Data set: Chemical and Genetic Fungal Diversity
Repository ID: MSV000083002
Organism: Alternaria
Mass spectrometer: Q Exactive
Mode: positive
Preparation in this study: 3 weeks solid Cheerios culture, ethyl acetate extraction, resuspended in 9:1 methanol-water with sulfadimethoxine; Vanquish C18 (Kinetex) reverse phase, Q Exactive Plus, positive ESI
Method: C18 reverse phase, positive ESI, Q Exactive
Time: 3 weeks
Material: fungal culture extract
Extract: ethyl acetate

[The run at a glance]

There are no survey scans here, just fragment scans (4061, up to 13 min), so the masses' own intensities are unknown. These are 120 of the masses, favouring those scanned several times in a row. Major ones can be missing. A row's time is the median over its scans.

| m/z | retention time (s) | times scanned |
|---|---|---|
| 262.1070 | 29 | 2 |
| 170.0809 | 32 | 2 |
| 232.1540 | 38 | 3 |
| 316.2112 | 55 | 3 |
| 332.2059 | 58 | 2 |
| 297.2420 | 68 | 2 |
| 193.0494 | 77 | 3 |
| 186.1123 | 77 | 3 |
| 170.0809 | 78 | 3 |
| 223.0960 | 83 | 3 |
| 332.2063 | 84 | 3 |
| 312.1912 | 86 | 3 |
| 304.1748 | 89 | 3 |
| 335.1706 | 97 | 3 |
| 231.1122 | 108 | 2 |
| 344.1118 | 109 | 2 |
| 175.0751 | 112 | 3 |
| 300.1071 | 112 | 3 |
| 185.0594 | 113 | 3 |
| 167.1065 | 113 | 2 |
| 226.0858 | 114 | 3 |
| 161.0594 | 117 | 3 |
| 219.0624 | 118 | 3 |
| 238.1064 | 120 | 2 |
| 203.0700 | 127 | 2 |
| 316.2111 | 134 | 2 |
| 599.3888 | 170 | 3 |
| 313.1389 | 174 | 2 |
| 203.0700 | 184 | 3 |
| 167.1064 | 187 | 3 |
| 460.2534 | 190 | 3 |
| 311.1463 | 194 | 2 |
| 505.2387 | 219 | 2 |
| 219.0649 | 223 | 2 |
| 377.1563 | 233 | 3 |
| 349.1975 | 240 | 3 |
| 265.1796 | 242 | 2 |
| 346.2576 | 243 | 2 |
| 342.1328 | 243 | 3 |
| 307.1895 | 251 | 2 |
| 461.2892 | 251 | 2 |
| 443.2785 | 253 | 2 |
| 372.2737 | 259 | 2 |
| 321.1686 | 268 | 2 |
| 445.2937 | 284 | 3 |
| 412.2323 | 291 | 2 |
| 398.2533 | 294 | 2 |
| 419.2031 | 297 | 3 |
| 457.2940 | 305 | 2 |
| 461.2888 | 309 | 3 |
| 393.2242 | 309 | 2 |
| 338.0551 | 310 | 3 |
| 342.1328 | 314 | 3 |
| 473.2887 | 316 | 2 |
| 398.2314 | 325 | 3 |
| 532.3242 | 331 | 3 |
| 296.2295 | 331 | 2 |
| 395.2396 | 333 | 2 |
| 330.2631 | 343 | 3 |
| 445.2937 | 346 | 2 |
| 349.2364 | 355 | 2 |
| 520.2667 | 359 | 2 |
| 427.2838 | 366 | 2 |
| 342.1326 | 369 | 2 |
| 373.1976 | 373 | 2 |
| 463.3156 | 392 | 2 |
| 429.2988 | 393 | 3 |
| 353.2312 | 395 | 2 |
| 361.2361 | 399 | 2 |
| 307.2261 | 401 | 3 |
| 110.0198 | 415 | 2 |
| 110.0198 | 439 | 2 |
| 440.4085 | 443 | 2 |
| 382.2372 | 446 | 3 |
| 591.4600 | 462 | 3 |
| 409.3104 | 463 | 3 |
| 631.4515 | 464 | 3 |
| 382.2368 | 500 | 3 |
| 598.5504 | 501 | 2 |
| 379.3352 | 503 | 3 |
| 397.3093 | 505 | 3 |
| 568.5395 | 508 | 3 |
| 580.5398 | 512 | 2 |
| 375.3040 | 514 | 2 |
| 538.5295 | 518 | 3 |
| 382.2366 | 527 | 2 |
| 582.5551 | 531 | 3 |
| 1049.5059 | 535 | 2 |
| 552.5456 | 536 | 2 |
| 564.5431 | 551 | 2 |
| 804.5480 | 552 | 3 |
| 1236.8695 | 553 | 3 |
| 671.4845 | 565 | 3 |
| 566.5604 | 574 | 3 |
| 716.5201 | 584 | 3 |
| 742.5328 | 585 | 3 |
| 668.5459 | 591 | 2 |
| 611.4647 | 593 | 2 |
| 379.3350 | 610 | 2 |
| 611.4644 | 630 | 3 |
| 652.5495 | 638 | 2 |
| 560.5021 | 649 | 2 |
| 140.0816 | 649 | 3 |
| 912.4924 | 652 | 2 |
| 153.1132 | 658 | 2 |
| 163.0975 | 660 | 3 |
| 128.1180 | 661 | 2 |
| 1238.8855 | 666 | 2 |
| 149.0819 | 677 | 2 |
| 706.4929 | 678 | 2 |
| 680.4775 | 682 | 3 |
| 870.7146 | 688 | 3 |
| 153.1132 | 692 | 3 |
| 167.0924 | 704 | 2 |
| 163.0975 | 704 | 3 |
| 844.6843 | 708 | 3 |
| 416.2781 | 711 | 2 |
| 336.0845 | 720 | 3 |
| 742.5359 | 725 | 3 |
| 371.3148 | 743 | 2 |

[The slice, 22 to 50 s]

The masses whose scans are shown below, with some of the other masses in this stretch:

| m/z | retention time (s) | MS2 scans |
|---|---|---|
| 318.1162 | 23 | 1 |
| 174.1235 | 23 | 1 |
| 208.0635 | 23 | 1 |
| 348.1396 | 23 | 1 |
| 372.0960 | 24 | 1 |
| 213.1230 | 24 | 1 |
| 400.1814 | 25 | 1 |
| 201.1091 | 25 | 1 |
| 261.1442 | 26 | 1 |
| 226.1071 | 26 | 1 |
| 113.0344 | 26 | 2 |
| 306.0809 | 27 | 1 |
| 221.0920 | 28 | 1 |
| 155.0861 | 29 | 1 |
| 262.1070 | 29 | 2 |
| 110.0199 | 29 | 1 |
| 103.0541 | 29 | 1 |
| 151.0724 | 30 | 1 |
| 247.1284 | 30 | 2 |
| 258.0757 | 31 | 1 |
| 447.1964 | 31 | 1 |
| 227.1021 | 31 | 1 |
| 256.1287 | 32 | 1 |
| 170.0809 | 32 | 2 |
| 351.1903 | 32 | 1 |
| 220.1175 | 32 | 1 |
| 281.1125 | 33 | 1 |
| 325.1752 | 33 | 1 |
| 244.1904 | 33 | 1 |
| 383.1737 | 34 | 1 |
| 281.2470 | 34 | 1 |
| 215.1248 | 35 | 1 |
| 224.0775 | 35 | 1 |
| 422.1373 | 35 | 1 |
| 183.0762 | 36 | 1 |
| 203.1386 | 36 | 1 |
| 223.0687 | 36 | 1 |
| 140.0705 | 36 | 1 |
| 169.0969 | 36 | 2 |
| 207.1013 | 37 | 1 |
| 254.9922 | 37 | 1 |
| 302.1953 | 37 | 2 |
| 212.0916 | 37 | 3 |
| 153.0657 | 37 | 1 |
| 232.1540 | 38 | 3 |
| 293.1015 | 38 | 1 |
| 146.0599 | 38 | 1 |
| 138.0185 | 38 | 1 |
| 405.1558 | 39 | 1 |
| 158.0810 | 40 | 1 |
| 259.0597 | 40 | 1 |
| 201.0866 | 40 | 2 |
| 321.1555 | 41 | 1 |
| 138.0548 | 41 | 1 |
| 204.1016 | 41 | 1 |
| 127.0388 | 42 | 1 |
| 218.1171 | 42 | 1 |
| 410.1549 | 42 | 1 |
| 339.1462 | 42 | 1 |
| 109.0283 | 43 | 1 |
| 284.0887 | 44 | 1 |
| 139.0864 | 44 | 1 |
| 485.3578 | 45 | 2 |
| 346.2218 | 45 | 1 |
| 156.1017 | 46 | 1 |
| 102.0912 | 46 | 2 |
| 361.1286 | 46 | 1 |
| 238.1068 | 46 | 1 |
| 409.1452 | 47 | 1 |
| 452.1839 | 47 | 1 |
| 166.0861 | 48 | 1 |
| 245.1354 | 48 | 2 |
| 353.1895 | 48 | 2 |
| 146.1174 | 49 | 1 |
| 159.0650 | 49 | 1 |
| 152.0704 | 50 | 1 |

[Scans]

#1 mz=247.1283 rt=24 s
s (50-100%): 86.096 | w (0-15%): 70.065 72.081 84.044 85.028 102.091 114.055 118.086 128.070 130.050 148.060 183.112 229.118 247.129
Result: Ion C10H19N2O5+, likely [M+H]+ of C10H18N2O5; structure open. Estimated probability 0.95. Class: Carboxylic acids and derivatives.
Possible structures for C10H18N2O5 [M+H]+ (probability):
Ile-Asp, CCC(C)C(N)C(=O)NC(CC(=O)O)C(=O)O: 13%
Leu-Asp, CC(C)CC(N)C(=O)NC(CC(=O)O)C(=O)O: 11%
Asp-Ile, CCC(C)C(NC(=O)C(N)CC(=O)O)C(=O)O: 7%
something else: 69%
Annotated peaks:
247.129 = C10H19N2O5+ precursor
229.118 = C10H17N2O4+
183.112 = C9H15N2O2+
128.070 = C6H10NO2+
118.086 = C5H12NO2+
114.055 = C5H8NO2+
102.091 = C5H12NO+
86.096 = C5H12N+
85.028 = C4H5O2+
84.044 = C4H6NO+
72.081 = C4H10N+
70.065 = C4H8N+

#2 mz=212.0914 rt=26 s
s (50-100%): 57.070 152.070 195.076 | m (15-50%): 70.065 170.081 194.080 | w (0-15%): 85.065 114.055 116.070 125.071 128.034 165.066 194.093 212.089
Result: The ion is C10H14NO4+. Estimated probability 0.99.
Annotated peaks:
212.089 = C10H14NO4+ precursor
194.080 = C10H12NO3+
170.081 = C8H12NO3+
152.070 = C8H10NO2+
128.034 = C5H6NO3+
116.070 = C5H10NO2+
114.055 = C5H8NO2+
85.065 = C5H9O+
70.065 = C4H8N+
57.070 = C4H9+

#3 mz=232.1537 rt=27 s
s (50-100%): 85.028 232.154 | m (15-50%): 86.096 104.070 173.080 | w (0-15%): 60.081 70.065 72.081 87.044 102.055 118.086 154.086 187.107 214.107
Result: CAR 4:0, C11H21NO4, [M+H]+; acylcarnitine by its class-specific fragments.
Annotated peaks:
232.154 = C11H22NO4+ precursor
173.080 = C8H13O4+
154.086 = C8H12NO2+
118.086 = C5H12NO2+
104.070 = C4H10NO2+
102.055 = C4H8NO2+
87.044 = C4H7O2+
86.096 = C5H12N+
85.028 = C4H5O2+
72.081 = C4H10N+
70.065 = C4H8N+
60.081 = C3H10N+

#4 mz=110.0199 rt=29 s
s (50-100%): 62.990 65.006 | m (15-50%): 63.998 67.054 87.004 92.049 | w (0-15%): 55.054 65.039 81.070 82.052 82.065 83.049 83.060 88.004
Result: By mass alone: 65.039 C5H5+.

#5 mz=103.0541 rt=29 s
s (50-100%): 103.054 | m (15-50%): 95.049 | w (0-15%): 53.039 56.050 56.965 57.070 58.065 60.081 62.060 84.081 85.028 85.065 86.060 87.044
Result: No annotation.

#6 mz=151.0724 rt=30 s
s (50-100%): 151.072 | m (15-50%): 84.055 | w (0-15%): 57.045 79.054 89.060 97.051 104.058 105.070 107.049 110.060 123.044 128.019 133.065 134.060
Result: The ion is C7H12NaO2+. This ion alone may not settle the call.

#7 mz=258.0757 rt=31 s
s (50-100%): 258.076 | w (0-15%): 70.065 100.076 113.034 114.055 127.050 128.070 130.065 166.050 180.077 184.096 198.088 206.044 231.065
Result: Losses from the precursor: HCN to 231.065. By mass alone: 130.065 C9H8N+, 127.050 C5H7N2O2+, 113.034 C4H5N2O2+, 100.076 C5H10NO+, 70.065 C4H8N+.

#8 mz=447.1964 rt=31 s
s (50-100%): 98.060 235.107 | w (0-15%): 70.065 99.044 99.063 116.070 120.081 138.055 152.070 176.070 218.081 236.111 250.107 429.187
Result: Ion C19H31N2O10+, likely [M+H]+ of C19H30N2O10; structure open. Estimated probability 0.86.
Annotated peaks:
429.187 = C19H29N2O9+
250.107 = C13H16NO4+
235.107 = C12H15N2O3+
218.081 = C12H12NO3+
176.070 = C10H10NO2+
138.055 = C7H8NO2+
116.070 = C5H10NO2+
99.044 = C5H7O2+
98.060 = C5H8NO+

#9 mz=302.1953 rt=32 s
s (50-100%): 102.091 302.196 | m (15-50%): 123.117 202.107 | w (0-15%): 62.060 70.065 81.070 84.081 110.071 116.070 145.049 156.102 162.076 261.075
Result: Tentatively CC1(C)CC(O)CC(C)(C)N1CCOC(=O)CCC(=O)O or a related isomer (C15H27NO5, [M+H]+). Estimated probability 0.51.
Possible structures for C15H27NO5 [M+H]+ (probability):
CC1(C)CC(O)CC(C)(C)N1CCOC(=O)CCC(=O)O: 35%
CC1(C)CC(OC(=O)CCC(=O)O)CC(C)(C)N1CCO: 5%
CC1(C)CC(O)CC(C)(C)N1CCOC(=O)CCOC=O: 3%
something else: 57%
Annotated peaks:
302.196 = C15H28NO5+ precursor
202.107 = C9H16NO4+
162.076 = C6H12NO4+
156.102 = C8H14NO2+
145.049 = C6H9O4+
123.117 = C9H15+
116.070 = C5H10NO2+
102.091 = C5H12NO+
84.081 = C5H10N+
81.070 = C6H9+
70.065 = C4H8N+
62.060 = C2H8NO+

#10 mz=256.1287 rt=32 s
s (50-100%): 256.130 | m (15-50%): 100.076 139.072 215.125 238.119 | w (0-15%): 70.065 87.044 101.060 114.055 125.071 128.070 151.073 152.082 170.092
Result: Tentative composition C11H18N3O4+. Estimated probability 0.84.
Annotated peaks:
256.130 = C11H18N3O4+ precursor
238.119 = C11H16N3O3+
170.092 = C7H12N3O2+
152.082 = C7H10N3O+
128.070 = C6H10NO2+
125.071 = C6H9N2O+
114.055 = C5H8NO2+
101.060 = C5H9O2+
100.076 = C5H10NO+
87.044 = C4H7O2+
70.065 = C4H8N+

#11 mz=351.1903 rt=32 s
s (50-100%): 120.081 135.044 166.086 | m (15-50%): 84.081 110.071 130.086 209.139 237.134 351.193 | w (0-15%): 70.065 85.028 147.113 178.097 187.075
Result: Tentative composition C18H27N2O5+. Estimated probability 0.59.
Annotated peaks:
351.193 = C18H27N2O5+ precursor
187.075 = C12H11O2+
166.086 = C9H12NO2+
147.113 = C6H15N2O2+
135.044 = C8H7O2+
130.086 = C6H12NO2+
120.081 = C8H10N+
85.028 = C4H5O2+
84.081 = C5H10N+
70.065 = C4H8N+

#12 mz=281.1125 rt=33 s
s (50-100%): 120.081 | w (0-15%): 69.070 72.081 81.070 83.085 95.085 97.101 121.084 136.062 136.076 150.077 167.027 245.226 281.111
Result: By mass alone: 150.077 C6H8N5+, 136.076 C8H10NO+, 120.081 C8H10N+, 72.081 C4H10N+. Ranked ion formulas (unconfirmed): C13H17N2O5+ 0.36.

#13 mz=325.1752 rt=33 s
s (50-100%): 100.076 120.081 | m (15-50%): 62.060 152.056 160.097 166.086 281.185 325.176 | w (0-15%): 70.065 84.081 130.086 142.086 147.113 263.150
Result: Tentative composition C16H25N2O5+. This ion alone may not settle the call. Estimated probability 0.83.
Annotated peaks:
325.176 = C16H25N2O5+ precursor
281.185 = C15H25N2O3+
166.086 = C9H12NO2+
160.097 = C7H14NO3+
147.113 = C6H15N2O2+
142.086 = C7H12NO2+
130.086 = C6H12NO2+
120.081 = C8H10N+
100.076 = C5H10NO+
84.081 = C5H10N+
70.065 = C4H8N+
62.060 = C2H8NO+

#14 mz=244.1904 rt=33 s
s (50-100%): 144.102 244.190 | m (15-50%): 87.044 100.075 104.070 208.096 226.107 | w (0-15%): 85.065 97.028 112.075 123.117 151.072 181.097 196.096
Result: Ion C13H26NO3+, likely [M+H]+ of C13H25NO3; structure open. Estimated probability 0.84.
Possible structures for C13H25NO3 [M+H]+ (probability):
CC1(C)CC(O)CC(C)(C)N1CCCC(=O)O: 11%
CC(=O)OCCN1C(C)(C)CC(O)CC1(C)C (in silico): 4%
something else: 85%
Annotated peaks:
244.190 = C13H26NO3+ precursor
144.102 = C7H14NO2+
123.117 = C9H15+
112.075 = C6H10NO+
104.070 = C4H10NO2+
100.075 = C5H10NO+
97.028 = C5H5O2+
87.044 = C4H7O2+
85.065 = C5H9O+

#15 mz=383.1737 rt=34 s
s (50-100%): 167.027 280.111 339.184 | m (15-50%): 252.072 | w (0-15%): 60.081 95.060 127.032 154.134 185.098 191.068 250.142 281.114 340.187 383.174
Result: Losses from the precursor: CO2 to 339.184. By mass alone: 154.134 C8H16N3+, 95.060 C5H7N2+, 60.081 C3H10N+. Ranked ion formulas (unconfirmed): C17H27N4O4S+ 0.13.

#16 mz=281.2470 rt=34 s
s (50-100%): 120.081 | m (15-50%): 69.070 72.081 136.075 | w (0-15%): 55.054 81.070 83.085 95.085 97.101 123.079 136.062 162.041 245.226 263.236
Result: Losses from the precursor: 2 H2O to 245.226. By mass alone: 97.101 C7H13+, 95.085 C7H11+, 83.085 C6H11+, 81.070 C6H9+, 72.081 C4H10N+, 69.070 C5H9+, 55.054 C4H7+.

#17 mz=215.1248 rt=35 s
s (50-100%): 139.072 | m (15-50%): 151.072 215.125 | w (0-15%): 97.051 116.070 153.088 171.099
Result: Tentatively 2-N,4-N-bis(methoxymethyl)-1,3,5-triazine-2,4,6-triamine, COCNc1nc(N)nc(NCOC)n1 or a related isomer (C7H14N6O2, [M+H]+). Estimated probability 0.51.

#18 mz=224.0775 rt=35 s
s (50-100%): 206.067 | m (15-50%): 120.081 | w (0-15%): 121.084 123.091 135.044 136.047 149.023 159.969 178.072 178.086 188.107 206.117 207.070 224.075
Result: Ion C8H10N5O3+, likely [M+H]+ of C8H9N5O3; structure open. Estimated probability 0.77.
Annotated peaks:
206.067 = C8H8N5O2+
178.072 = C7H8N5O+

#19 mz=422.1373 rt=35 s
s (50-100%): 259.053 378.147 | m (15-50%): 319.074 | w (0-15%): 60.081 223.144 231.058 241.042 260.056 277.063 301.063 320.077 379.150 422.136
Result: Tentative composition C19H24N3O6S+. Estimated probability 0.79.
Annotated peaks:
422.136 = C19H24N3O6S+ precursor
378.147 = C18H24N3O4S+
319.074 = C15H15N2O4S+
301.063 = C15H13N2O3S+
277.063 = C13H13N2O3S+
259.053 = C13H11N2O2S+
60.081 = C3H10N+

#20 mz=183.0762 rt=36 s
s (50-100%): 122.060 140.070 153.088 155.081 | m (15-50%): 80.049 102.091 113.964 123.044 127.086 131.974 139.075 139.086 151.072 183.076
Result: Tentative composition C8H11N2O3+. Estimated probability 0.81.
Annotated peaks:
183.076 = C8H11N2O3+ precursor
155.081 = C7H11N2O2+
140.070 = C7H10NO2+
139.086 = C7H11N2O+
127.086 = C6H11N2O+
123.044 = C7H7O2+
122.060 = C7H8NO+
80.049 = C5H6N+

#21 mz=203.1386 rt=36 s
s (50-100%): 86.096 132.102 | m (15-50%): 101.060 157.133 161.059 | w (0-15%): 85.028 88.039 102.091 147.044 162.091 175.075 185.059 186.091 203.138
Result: Ion C9H19N2O3+, likely [M+H]+ of C9H18N2O3; structure open. Estimated probability 0.87. Class: Carboxylic acids and derivatives.
Annotated peaks:
203.138 = C9H19N2O3+ precursor
157.133 = C8H17N2O+
132.102 = C6H14NO2+
102.091 = C5H12NO+
101.060 = C5H9O2+
88.039 = C3H6NO2+
86.096 = C5H12N+
85.028 = C4H5O2+

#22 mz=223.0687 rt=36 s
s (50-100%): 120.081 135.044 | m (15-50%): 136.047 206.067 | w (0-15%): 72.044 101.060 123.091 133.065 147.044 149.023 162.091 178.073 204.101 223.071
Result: Ion C8H12N2NaO4+, likely [M+Na]+ of C8H12N2O4; structure open. This ion alone may not settle the call. Estimated probability 0.71.
Annotated peaks:
223.071 = C8H12N2NaO4+ precursor
206.067 = C8H11N2NaO3+•
149.023 = C8H5O3+
135.044 = C8H7O2+
120.081 = C8H10N+
101.060 = C5H9O2+
72.044 = C3H6NO+

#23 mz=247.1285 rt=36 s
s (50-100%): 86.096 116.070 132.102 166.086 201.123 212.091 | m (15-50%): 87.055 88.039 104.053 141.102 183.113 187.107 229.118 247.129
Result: Formula C10H18N2O5, ion [M+H]+. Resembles aspartylleucine (CC(C)CC(NC(=O)C(N)CC(=O)O)C(=O)O) but not peak for peak; possibly an isomer. Compound class: Carboxylic acids and derivatives.
Annotated peaks:
247.129 = C10H19N2O5+ precursor
229.118 = C10H17N2O4+
212.091 = C10H14NO4+
201.123 = C9H17N2O3+
187.107 = C8H15N2O3+
183.113 = C9H15N2O2+
166.086 = C9H12NO2+
141.102 = C7H13N2O+
132.102 = C6H14NO2+
116.070 = C5H10NO2+
88.039 = C3H6NO2+
87.055 = C3H7N2O+
86.096 = C5H12N+

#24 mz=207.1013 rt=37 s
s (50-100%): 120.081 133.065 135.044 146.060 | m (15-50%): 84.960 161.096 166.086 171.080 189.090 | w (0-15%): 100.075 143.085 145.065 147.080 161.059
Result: Losses from the precursor: H2O to 189.090, 2 H2O to 171.080, CH2O2 to 161.096, C2H4O2 to 147.080. By mass alone: 143.085 C11H11+, 100.075 C5H10NO+.

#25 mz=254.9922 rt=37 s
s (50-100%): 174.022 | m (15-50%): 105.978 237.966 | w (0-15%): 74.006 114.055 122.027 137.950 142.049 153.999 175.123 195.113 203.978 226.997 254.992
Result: Ion C6H11N2O3S3+, likely [M+H]+ of C6H10N2O3S3; structure open. Estimated probability 0.73.
Possible structures for C6H10N2O3S3 [M+H]+ (probability):
NC1CSSSCC(C(=O)O)NC1=O (in silico): 11%
something else: 89%
Annotated peaks:
254.992 = C6H11N2O3S3+ precursor
237.966 = C6H8NO3S3+
203.978 = C6H6NO3S2+
174.022 = C6H8NO3S+
153.999 = C3H8NO2S2+
122.027 = C3H8NO2S+
105.978 = C2H4NS2+
74.006 = C2H4NS+

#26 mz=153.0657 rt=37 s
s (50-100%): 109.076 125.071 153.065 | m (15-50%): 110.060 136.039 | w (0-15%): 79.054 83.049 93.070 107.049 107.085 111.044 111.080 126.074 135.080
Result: Ion C7H9N2O2+, likely [M+H]+ of C7H8N2O2; structure open. Estimated probability 0.94.
Annotated peaks:
153.065 = C7H9N2O2+ precursor
136.039 = C7H6NO2+
125.071 = C6H9N2O+
111.044 = C6H7O2+
110.060 = C6H8NO+
109.076 = C6H9N2+
83.049 = C5H7O+
79.054 = C6H7+

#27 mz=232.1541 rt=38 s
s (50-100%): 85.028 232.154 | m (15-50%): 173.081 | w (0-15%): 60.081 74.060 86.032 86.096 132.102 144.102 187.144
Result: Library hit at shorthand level: CAR 4:0 | C11H21NO4 | [M+H]+.
Annotated peaks:
232.154 = C11H22NO4+ precursor
173.081 = C8H13O4+
144.102 = C7H14NO2+
85.028 = C4H5O2+
60.081 = C3H10N+

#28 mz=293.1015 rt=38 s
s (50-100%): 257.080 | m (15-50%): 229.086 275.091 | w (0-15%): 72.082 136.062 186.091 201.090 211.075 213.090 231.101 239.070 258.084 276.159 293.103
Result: C15H16O6, [M+H]+: Altenuene or an isomer (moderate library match). COc1cc(O)c2c(c1)C1=CC(O)C(O)CC1(C)OC2=O.
Annotated peaks:
293.103 = C15H17O6+ precursor
275.091 = C15H15O5+
257.080 = C15H13O4+
239.070 = C15H11O3+
231.101 = C14H15O3+
229.086 = C14H13O3+
213.090 = C14H13O2+
211.075 = C14H11O2+
201.090 = C13H13O2+

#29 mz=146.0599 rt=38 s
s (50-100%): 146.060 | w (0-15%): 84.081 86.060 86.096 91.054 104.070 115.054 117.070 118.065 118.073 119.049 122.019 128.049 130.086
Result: Tentative composition C9H8NO+.

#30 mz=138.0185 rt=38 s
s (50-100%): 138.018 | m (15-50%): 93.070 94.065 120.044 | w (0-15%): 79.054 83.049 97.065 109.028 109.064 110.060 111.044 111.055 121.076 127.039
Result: Unassigned.

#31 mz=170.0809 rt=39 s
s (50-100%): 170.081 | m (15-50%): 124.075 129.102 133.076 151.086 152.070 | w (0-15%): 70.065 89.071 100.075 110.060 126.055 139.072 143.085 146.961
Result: The ion is C8H12NO3+. Estimated probability 0.99.
Annotated peaks:
170.081 = C8H12NO3+ precursor
152.070 = C8H10NO2+
126.055 = C6H8NO2+
124.075 = C7H10NO+
110.060 = C6H8NO+
100.075 = C5H10NO+
70.065 = C4H8N+

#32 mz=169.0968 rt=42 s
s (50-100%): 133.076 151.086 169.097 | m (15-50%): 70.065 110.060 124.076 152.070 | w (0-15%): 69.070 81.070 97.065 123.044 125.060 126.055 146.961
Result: The ion is C8H13N2O2+. Estimated probability 1.00.
Annotated peaks:
169.097 = C8H13N2O2+ precursor
152.070 = C8H10NO2+
151.086 = C8H11N2O+
133.076 = C8H9N2+
126.055 = C6H8NO2+
125.060 = C7H9O2+
124.076 = C7H10NO+
123.044 = C7H7O2+
110.060 = C6H8NO+
97.065 = C6H9O+
81.070 = C6H9+
70.065 = C4H8N+
69.070 = C5H9+

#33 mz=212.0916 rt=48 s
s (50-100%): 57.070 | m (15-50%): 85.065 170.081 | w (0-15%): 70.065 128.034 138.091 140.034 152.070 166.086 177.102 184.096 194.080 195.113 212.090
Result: The ion is C10H14NO4+. Estimated probability 1.00.
Annotated peaks:
212.090 = C10H14NO4+ precursor
194.080 = C10H12NO3+
184.096 = C9H14NO3+
170.081 = C8H12NO3+
166.086 = C9H12NO2+
152.070 = C8H10NO2+
140.034 = C6H6NO3+
138.091 = C8H12NO+
128.034 = C5H6NO3+
85.065 = C5H9O+
70.065 = C4H8N+
57.070 = C4H9+

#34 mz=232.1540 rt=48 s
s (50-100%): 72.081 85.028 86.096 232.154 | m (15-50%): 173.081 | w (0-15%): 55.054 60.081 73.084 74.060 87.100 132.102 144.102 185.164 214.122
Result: Fragments are those of a acylcarnitine. Mass fits CAR 4:0, C11H21NO4, as [M+H]+.
Annotated peaks:
232.154 = C11H22NO4+ precursor
173.081 = C8H13O4+
132.102 = C6H14NO2+
86.096 = C5H12N+
85.028 = C4H5O2+
72.081 = C4H10N+
60.081 = C3H10N+

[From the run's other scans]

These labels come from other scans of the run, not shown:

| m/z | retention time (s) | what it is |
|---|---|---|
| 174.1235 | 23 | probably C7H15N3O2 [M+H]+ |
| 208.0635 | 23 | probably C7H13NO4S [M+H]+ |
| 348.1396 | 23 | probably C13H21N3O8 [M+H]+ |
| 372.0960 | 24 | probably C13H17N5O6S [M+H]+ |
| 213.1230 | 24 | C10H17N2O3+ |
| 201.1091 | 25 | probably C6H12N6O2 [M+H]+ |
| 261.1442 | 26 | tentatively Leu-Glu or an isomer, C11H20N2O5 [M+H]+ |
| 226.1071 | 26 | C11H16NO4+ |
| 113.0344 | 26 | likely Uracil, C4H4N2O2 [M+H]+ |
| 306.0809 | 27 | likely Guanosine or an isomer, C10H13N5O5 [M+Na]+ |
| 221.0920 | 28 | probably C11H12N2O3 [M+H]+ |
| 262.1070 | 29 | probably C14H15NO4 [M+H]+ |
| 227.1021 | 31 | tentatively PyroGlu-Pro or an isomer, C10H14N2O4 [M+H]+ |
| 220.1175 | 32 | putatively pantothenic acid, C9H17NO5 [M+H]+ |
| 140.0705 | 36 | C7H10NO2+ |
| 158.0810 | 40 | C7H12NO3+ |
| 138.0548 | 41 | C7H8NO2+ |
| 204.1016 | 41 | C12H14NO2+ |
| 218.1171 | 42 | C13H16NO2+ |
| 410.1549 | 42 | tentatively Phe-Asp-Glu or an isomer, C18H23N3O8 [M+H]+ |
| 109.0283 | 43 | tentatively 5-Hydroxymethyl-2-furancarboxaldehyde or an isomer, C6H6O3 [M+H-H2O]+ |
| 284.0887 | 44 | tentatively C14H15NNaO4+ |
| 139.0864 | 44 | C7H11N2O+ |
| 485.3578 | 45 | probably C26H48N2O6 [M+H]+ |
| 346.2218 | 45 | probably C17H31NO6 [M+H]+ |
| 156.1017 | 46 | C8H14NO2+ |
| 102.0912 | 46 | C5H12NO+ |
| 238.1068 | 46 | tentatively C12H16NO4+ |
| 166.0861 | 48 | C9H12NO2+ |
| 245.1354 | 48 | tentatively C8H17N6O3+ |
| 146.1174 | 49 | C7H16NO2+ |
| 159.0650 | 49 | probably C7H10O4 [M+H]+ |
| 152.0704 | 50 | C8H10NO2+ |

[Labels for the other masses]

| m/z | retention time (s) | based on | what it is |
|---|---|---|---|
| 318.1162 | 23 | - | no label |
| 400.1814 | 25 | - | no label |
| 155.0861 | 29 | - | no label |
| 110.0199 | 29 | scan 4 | no label |
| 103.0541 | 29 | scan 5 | no label |
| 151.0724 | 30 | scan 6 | probably C7H12NaO2+ |
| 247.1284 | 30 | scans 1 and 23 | tentatively aspartylleucine or an isomer, C10H18N2O5 [M+H]+ |
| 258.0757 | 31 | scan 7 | no label |
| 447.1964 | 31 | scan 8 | probably C19H30N2O10 [M+H]+ |
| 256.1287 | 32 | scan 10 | tentatively C11H18N3O4+ |
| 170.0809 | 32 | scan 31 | C8H12NO3+ |
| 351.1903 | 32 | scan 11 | tentatively C18H27N2O5+ |
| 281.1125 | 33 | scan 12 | no label |
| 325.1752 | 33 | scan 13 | tentatively C16H25N2O5+ |
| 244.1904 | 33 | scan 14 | probably C13H25NO3 [M+H]+ |
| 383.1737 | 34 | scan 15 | no label |
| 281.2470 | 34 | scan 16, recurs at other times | no label (perhaps background, or a peak's tail) |
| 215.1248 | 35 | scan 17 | tentatively 2-N,4-N-bis(methoxymethyl)-1,3,5-triazine-2,4,6-triamine or an isomer, C7H14N6O2 [M+H]+, usually a lab contaminant |
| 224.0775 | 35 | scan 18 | probably C8H9N5O3 [M+H]+ |
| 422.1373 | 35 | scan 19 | tentatively C19H24N3O6S+ |
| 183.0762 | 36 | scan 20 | tentatively C8H11N2O3+ |
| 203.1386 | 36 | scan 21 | probably C9H18N2O3 [M+H]+ |
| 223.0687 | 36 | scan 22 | probably C8H12N2O4 [M+Na]+ |
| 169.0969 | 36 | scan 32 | C8H13N2O2+ |
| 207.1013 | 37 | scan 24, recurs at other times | no label (perhaps background, or a peak's tail) |
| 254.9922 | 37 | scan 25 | probably C6H10N2O3S3 [M+H]+ |
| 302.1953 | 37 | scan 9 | tentatively CC1(C)CC(O)CC(C)(C)N1CCOC(=O)CCC(=O)O or an isomer, C15H27NO5 [M+H]+, usually a lab contaminant |
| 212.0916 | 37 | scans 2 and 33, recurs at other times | C10H14NO4+ (perhaps background, or a peak's tail) |
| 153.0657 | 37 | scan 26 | probably C7H8N2O2 [M+H]+ |
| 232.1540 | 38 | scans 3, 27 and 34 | CAR 4:0, C11H21NO4 [M+H]+ |
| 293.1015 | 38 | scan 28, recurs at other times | tentatively Altenuene or an isomer, C15H16O6 [M+H]+ (perhaps background, or a peak's tail) |
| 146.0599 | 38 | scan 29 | tentatively C9H8NO+ |
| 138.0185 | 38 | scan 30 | no label |
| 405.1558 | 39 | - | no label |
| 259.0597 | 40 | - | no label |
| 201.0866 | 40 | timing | probably [M+H]+ of the molecule that gives 223.0687 (C8H12N2O4) |
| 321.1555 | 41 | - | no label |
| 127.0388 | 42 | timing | probably [M+H]+ of the molecule that gives 109.0283 (tentatively 5-Hydroxymethyl-2-furancarboxaldehyde or an isomer) |
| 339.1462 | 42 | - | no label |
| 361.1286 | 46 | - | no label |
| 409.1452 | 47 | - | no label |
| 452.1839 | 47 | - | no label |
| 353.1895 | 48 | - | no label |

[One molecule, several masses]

- At 36 s, 2 masses probably come from one molecule, C8H12N2O4: 223.0687 [M+Na]+ and 201.0866 [M+H]+.
- At 43 s, 2 masses probably come from one molecule, tentatively 5-Hydroxymethyl-2-furancarboxaldehyde or an isomer (C6H6O3): 109.0283 [M+H-H2O]+ and 127.0388 [M+H]+.